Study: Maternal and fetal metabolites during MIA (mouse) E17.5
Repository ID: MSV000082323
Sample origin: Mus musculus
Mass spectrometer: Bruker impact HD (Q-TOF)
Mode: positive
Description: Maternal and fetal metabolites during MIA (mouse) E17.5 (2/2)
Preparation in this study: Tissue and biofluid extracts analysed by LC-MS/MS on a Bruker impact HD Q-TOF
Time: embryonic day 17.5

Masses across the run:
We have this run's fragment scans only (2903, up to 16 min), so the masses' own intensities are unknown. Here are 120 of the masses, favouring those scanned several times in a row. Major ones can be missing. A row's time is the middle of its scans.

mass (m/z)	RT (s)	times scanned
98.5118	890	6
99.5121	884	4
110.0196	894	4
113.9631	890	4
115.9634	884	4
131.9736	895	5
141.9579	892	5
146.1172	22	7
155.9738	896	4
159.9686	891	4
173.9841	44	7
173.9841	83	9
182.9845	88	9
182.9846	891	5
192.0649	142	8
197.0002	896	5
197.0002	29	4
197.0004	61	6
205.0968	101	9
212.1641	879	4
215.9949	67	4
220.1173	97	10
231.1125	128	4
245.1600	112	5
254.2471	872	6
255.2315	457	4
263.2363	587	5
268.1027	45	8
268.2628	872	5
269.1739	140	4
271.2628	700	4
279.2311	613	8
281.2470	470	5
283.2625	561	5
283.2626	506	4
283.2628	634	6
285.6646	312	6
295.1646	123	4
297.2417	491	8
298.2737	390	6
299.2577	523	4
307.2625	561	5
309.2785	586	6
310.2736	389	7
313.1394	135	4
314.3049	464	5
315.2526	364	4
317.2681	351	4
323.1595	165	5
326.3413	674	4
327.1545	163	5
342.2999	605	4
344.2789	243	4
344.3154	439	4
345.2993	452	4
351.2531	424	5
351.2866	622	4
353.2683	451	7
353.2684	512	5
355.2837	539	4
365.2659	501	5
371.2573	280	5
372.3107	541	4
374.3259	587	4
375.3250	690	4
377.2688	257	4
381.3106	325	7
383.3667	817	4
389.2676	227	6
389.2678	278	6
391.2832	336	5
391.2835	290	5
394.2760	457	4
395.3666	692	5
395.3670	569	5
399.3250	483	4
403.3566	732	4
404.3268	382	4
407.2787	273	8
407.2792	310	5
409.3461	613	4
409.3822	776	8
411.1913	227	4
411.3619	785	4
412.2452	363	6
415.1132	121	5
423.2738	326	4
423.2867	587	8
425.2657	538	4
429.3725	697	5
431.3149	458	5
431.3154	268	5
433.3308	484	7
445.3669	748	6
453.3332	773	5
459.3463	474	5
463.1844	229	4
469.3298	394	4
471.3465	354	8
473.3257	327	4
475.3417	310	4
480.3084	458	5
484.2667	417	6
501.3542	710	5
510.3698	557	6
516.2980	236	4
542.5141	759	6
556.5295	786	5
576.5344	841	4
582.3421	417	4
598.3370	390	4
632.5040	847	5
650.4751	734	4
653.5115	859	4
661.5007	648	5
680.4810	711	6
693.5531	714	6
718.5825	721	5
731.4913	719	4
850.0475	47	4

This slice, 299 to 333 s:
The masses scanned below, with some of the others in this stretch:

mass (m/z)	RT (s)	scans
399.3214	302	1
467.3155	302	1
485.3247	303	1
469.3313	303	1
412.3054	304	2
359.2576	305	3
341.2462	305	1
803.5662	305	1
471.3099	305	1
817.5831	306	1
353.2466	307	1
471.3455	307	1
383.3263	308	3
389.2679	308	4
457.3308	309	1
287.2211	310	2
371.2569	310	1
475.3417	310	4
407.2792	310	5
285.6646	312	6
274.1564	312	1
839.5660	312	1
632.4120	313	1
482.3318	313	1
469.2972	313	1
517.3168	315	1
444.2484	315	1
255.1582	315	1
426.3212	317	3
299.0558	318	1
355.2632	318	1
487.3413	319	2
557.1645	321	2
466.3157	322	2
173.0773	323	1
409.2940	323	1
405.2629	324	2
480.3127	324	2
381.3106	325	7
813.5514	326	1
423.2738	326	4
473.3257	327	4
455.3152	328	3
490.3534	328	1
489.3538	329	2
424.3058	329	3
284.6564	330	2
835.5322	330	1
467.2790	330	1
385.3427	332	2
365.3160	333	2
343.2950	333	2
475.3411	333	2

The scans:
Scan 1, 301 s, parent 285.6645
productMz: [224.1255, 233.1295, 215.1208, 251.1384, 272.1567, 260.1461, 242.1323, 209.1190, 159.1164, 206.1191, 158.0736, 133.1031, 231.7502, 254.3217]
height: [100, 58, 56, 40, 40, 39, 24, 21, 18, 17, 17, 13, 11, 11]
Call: No confident formula. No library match.

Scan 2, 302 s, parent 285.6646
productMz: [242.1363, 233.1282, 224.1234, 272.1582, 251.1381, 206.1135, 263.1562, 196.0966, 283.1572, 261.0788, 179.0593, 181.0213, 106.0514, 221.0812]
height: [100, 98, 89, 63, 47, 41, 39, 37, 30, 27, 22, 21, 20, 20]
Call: No confident formula. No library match.

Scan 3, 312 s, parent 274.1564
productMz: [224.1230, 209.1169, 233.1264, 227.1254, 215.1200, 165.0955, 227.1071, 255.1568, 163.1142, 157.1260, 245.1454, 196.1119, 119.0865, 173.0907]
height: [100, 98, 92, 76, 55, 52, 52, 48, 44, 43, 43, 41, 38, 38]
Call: No confident formula. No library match.

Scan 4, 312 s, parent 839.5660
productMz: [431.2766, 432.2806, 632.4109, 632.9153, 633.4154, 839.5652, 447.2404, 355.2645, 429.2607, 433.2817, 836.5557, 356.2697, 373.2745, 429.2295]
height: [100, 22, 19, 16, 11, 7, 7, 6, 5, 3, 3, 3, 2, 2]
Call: Precursor ion composition C48H80NaO10+; no structure assigned.

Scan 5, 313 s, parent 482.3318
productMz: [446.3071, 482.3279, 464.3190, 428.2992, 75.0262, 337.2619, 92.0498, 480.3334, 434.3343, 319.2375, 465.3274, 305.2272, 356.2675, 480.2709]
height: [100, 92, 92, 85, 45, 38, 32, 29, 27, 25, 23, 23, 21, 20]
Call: Precursor loses H2O to 464.3190, 3 H2O to 428.2992. Fragments with one fitting formula: 92.0498 C6H6N+. No confident formula. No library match.

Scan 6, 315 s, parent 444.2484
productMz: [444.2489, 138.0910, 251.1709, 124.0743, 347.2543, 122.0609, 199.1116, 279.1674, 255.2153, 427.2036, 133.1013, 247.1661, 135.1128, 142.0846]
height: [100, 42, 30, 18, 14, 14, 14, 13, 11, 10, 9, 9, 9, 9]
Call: Fragments with one fitting formula: 138.0910 C8H12NO+, 133.1013 C10H13+. No confident formula. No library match.

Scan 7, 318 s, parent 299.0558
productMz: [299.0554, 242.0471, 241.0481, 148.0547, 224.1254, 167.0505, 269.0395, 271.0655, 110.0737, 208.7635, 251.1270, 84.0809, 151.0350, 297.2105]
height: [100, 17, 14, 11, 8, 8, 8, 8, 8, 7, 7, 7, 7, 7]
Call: Fragments with one fitting formula: 84.0809 C5H10N+. Commonly read as 84.0809 (lysine or pipecolate immonium), though other structures fit. No confident formula. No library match.

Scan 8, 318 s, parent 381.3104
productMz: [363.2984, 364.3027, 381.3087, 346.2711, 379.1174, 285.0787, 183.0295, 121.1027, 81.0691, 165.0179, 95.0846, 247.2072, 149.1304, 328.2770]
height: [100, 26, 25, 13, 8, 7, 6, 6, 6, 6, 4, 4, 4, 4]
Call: Ion formula probably C22H41N2O3+. Estimated probability 0.90.
Peak formulas, by exact mass: 381.3087 precursor | 363.2984 C22H39N2O2+ (loss of H2O) | 346.2711 C22H36NO2+ (loss of H2O + NH3) | 95.0846 C7H11+ | 81.0691 C6H9+

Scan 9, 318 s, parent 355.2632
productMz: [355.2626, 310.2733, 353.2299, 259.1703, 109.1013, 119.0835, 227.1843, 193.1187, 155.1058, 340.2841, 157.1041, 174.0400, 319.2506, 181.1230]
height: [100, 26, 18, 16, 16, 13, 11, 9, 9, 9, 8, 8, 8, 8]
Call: Ion formula probably C24H35O2+.

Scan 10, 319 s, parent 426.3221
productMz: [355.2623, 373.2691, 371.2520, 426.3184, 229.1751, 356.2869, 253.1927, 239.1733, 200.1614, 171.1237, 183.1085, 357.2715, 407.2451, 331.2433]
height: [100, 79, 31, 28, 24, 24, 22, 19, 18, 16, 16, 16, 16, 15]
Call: [M+NH4]+ of C24H40O5; a weak lead is cholic acid, CC(CCC(=O)O)C1CCC2C3C(O)CC4CC(O)CCC4(C)C3CC(O)C12C or something close to it. Some main peaks are unassigned, so the spectrum may be mixed.

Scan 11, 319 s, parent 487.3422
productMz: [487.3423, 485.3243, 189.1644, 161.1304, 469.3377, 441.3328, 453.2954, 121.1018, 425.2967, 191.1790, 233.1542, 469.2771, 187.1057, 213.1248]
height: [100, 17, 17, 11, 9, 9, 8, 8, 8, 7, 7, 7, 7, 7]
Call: Ion formula probably C30H47O5+.

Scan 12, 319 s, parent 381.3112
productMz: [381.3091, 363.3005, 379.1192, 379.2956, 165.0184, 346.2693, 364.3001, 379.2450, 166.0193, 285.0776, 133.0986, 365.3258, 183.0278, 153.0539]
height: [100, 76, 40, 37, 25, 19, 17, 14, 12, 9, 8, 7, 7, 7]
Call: Ion formula probably C22H41N2O3+.

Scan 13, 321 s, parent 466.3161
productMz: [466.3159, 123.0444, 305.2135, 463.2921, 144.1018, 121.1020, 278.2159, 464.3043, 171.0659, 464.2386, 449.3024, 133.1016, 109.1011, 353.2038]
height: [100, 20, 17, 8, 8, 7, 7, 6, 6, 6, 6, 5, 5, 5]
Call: Ion formula probably C26H44NO6+.

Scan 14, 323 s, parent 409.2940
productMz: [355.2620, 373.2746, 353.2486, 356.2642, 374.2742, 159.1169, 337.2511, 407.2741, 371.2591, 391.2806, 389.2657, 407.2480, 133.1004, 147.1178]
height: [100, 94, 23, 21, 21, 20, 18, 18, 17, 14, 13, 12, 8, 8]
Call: Composition C24H41O5+; not identified further. This ion alone may not settle the call.

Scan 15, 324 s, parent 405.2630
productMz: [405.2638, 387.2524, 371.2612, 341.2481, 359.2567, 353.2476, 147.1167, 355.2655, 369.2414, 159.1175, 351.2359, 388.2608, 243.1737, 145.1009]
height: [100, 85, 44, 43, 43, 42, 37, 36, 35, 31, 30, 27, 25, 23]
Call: Composition C24H37O5+; not identified further.

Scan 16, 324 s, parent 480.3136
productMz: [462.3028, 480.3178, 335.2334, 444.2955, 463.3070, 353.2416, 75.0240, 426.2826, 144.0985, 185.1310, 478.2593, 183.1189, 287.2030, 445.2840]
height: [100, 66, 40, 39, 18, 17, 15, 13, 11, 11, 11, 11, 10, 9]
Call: Precursor loses H2O to 462.3028, 3 H2O to 426.2826. No confident formula. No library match.

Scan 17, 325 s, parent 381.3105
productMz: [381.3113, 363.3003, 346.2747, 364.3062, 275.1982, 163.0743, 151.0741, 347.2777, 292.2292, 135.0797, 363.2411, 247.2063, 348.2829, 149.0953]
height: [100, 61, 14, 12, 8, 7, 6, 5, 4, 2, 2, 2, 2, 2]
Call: Ion formula probably C22H41N2O3+. A better scan would help confirm this. Estimated probability 0.87.
Peak formulas, by exact mass: 381.3113 precursor | 363.3003 C22H39N2O2+ (loss of H2O) | 163.0743 C10H11O2+ | 151.0741 C9H11O2+

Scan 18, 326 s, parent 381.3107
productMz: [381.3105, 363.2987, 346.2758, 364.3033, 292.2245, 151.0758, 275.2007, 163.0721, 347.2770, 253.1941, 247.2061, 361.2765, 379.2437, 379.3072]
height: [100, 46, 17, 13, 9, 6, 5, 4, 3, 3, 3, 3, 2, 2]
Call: Ion formula probably C22H41N2O3+. A better scan would help confirm this.

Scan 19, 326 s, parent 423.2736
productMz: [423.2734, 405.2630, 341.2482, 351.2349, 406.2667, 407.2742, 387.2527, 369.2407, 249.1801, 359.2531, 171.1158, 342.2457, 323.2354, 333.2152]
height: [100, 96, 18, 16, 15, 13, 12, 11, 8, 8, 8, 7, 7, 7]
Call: Ion formula probably C24H39O6+. A better scan would help confirm this. Estimated probability 0.75.
Peak formulas, by exact mass: 423.2734 precursor | 405.2630 C24H37O5+ (loss of H2O) | 387.2527 C24H35O4+ (loss of 2 H2O) | 369.2407 C24H33O3+ (loss of 3 H2O) | 323.2354 C23H31O+ | 171.1158 C13H15+

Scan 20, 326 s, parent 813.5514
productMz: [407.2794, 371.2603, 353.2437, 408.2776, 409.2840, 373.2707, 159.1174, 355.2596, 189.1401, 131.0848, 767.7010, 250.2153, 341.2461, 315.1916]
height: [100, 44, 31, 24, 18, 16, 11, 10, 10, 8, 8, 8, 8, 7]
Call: Ion formula probably C48H77O10+. Estimated probability 0.83.
Peak formulas, by exact mass: 408.2776 C31H36+• | 407.2794 C24H39O5+ | 373.2707 C24H37O3+ | 341.2461 C23H33O2+ | 131.0848 C10H11+

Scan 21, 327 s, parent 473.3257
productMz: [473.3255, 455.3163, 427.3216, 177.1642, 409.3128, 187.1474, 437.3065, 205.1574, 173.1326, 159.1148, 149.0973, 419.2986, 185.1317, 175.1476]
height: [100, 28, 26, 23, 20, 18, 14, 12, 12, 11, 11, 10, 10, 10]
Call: Composition C29H45O5+; not identified further. A better scan would help confirm this.

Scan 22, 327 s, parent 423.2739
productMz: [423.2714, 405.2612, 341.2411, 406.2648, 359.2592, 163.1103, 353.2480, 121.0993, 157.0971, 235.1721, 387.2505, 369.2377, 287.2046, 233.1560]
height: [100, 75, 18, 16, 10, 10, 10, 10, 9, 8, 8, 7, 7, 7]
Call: Ion formula probably C24H39O6+. Estimated probability 0.83.
Peak formulas, by exact mass: 423.2714 precursor | 405.2612 C24H37O5+ (loss of H2O) | 387.2505 C24H35O4+ (loss of 2 H2O) | 163.1103 C11H15O+

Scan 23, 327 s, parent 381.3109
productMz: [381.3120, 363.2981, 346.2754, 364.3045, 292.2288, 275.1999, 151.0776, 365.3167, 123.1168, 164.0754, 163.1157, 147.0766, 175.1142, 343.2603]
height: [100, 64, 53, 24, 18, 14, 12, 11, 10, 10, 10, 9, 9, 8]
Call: Fragments with one fitting formula: 123.1168 C9H15+. No confident formula. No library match.

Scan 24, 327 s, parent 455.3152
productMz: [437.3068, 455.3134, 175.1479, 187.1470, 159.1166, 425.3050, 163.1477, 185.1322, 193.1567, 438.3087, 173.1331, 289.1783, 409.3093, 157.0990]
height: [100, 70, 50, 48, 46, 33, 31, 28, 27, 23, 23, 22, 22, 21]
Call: Composition C29H43O4+; not identified further.

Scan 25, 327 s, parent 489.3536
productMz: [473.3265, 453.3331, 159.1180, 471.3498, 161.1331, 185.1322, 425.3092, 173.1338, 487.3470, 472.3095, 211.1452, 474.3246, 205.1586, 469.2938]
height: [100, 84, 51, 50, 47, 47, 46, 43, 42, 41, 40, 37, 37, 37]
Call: Precursor loses 2 H2O to 453.3331. No confident formula. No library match.

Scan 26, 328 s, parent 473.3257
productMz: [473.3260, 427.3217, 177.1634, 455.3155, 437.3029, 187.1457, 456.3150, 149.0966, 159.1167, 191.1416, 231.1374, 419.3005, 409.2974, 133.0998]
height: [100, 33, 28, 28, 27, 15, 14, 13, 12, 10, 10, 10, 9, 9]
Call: Composition C29H45O5+; not identified further. A better scan would help confirm this.

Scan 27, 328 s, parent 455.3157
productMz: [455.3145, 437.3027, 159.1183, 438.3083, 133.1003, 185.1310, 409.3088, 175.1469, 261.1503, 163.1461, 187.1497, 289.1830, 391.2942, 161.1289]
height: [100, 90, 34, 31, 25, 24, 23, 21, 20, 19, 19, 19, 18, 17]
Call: Ion formula probably C29H43O4+. A better scan would help confirm this.

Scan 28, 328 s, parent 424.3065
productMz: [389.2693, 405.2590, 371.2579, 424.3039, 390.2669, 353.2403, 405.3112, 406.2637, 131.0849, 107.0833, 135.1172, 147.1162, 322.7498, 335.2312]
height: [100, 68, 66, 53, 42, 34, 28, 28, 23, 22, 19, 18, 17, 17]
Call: Ion formula probably C24H42NO5+. A better scan would help confirm this.

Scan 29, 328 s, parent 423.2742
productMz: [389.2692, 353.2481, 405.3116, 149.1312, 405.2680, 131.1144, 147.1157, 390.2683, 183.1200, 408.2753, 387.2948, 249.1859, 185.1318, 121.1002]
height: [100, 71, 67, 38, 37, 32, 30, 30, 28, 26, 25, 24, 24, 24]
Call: Fragments with one fitting formula: 149.1312 C11H17+, 147.1157 C11H15+, 121.1002 C9H13+. No confident formula. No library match.

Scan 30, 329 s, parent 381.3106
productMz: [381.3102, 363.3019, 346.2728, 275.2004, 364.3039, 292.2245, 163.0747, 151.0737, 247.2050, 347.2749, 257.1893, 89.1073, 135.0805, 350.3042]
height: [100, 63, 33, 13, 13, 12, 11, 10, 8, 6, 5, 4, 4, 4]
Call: Ion formula probably C22H41N2O3+.

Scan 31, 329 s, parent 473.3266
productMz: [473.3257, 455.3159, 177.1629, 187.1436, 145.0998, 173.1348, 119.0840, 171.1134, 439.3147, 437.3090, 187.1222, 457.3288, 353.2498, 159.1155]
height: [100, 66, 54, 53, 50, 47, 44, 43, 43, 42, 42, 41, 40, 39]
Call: Ion formula probably C29H45O5+.

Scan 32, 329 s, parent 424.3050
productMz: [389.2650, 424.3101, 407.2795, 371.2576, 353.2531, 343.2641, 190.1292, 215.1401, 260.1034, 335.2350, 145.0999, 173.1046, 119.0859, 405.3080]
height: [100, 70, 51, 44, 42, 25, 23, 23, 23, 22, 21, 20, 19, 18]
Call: Fragments with one fitting formula: 145.0999 C11H13+. No confident formula. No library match.

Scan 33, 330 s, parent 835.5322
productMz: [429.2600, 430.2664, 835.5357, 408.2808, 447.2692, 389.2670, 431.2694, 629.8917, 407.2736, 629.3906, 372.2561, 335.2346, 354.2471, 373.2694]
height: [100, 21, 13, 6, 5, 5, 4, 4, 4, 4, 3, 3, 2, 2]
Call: Composition C48H76NaO10+; not identified further. Estimated probability 0.97.
Peak formulas, by exact mass: 447.2692 C24H40NaO6+ | 430.2664 C24H39NaO5+• | 389.2670 C24H37O4+

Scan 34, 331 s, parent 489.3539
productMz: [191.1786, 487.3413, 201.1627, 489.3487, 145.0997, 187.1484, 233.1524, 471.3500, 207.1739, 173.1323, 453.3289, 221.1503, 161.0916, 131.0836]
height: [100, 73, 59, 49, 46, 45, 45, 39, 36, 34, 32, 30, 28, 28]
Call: Ion formula probably C30H49O5+. A better scan would help confirm this.

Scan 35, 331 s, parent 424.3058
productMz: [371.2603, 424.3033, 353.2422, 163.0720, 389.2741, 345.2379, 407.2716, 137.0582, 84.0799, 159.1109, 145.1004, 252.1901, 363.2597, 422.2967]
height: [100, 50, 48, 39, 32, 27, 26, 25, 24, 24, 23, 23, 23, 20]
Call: Ion formula probably C24H42NO5+.

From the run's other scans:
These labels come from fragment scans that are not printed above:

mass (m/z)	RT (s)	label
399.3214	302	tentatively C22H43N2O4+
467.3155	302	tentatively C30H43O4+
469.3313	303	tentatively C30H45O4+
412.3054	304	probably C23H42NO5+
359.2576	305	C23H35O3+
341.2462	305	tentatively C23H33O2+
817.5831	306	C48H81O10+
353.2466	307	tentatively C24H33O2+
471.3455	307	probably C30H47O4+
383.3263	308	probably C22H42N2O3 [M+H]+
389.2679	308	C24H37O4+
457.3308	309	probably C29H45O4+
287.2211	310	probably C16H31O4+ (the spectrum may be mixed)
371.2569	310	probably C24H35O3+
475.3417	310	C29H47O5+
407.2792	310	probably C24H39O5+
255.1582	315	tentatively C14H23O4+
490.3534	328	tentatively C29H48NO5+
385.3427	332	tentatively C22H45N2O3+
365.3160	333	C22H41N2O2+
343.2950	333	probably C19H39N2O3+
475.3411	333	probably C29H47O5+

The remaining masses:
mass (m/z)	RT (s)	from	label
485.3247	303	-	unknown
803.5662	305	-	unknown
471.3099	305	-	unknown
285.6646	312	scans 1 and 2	unknown
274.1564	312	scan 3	unknown
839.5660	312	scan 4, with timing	probably [2M+Na]+ of the molecule that gives 426.3212 (tentatively cholic acid or an isomer)
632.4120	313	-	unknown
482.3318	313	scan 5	unknown
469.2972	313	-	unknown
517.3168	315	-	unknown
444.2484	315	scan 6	unknown
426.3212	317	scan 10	tentatively cholic acid or an isomer, C24H40O5 [M+NH4]+ (the spectrum may be mixed)
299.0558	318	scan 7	unknown
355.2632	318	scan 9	tentatively C24H35O2+
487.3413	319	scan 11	tentatively C30H47O5+
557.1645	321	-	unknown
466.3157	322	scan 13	tentatively C26H44NO6+
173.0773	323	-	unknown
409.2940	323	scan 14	probably C24H41O5+
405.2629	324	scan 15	probably C24H37O5+
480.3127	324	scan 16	unknown
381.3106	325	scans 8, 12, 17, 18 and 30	tentatively C22H41N2O3+
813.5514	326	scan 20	tentatively C48H77O10+
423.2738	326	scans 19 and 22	tentatively C24H39O6+
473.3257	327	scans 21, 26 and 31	probably C29H45O5+
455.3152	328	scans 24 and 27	probably C29H43O4+
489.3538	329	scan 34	tentatively C30H49O5+
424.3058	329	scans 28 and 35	tentatively C24H42NO5+
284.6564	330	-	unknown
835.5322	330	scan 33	C48H76NaO10+
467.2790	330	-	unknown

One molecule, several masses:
- At 317 s, 2 masses probably come from one molecule, tentatively cholic acid or an isomer (C24H40O5): 426.3212 [M+NH4]+ and 839.5660 [2M+Na]+.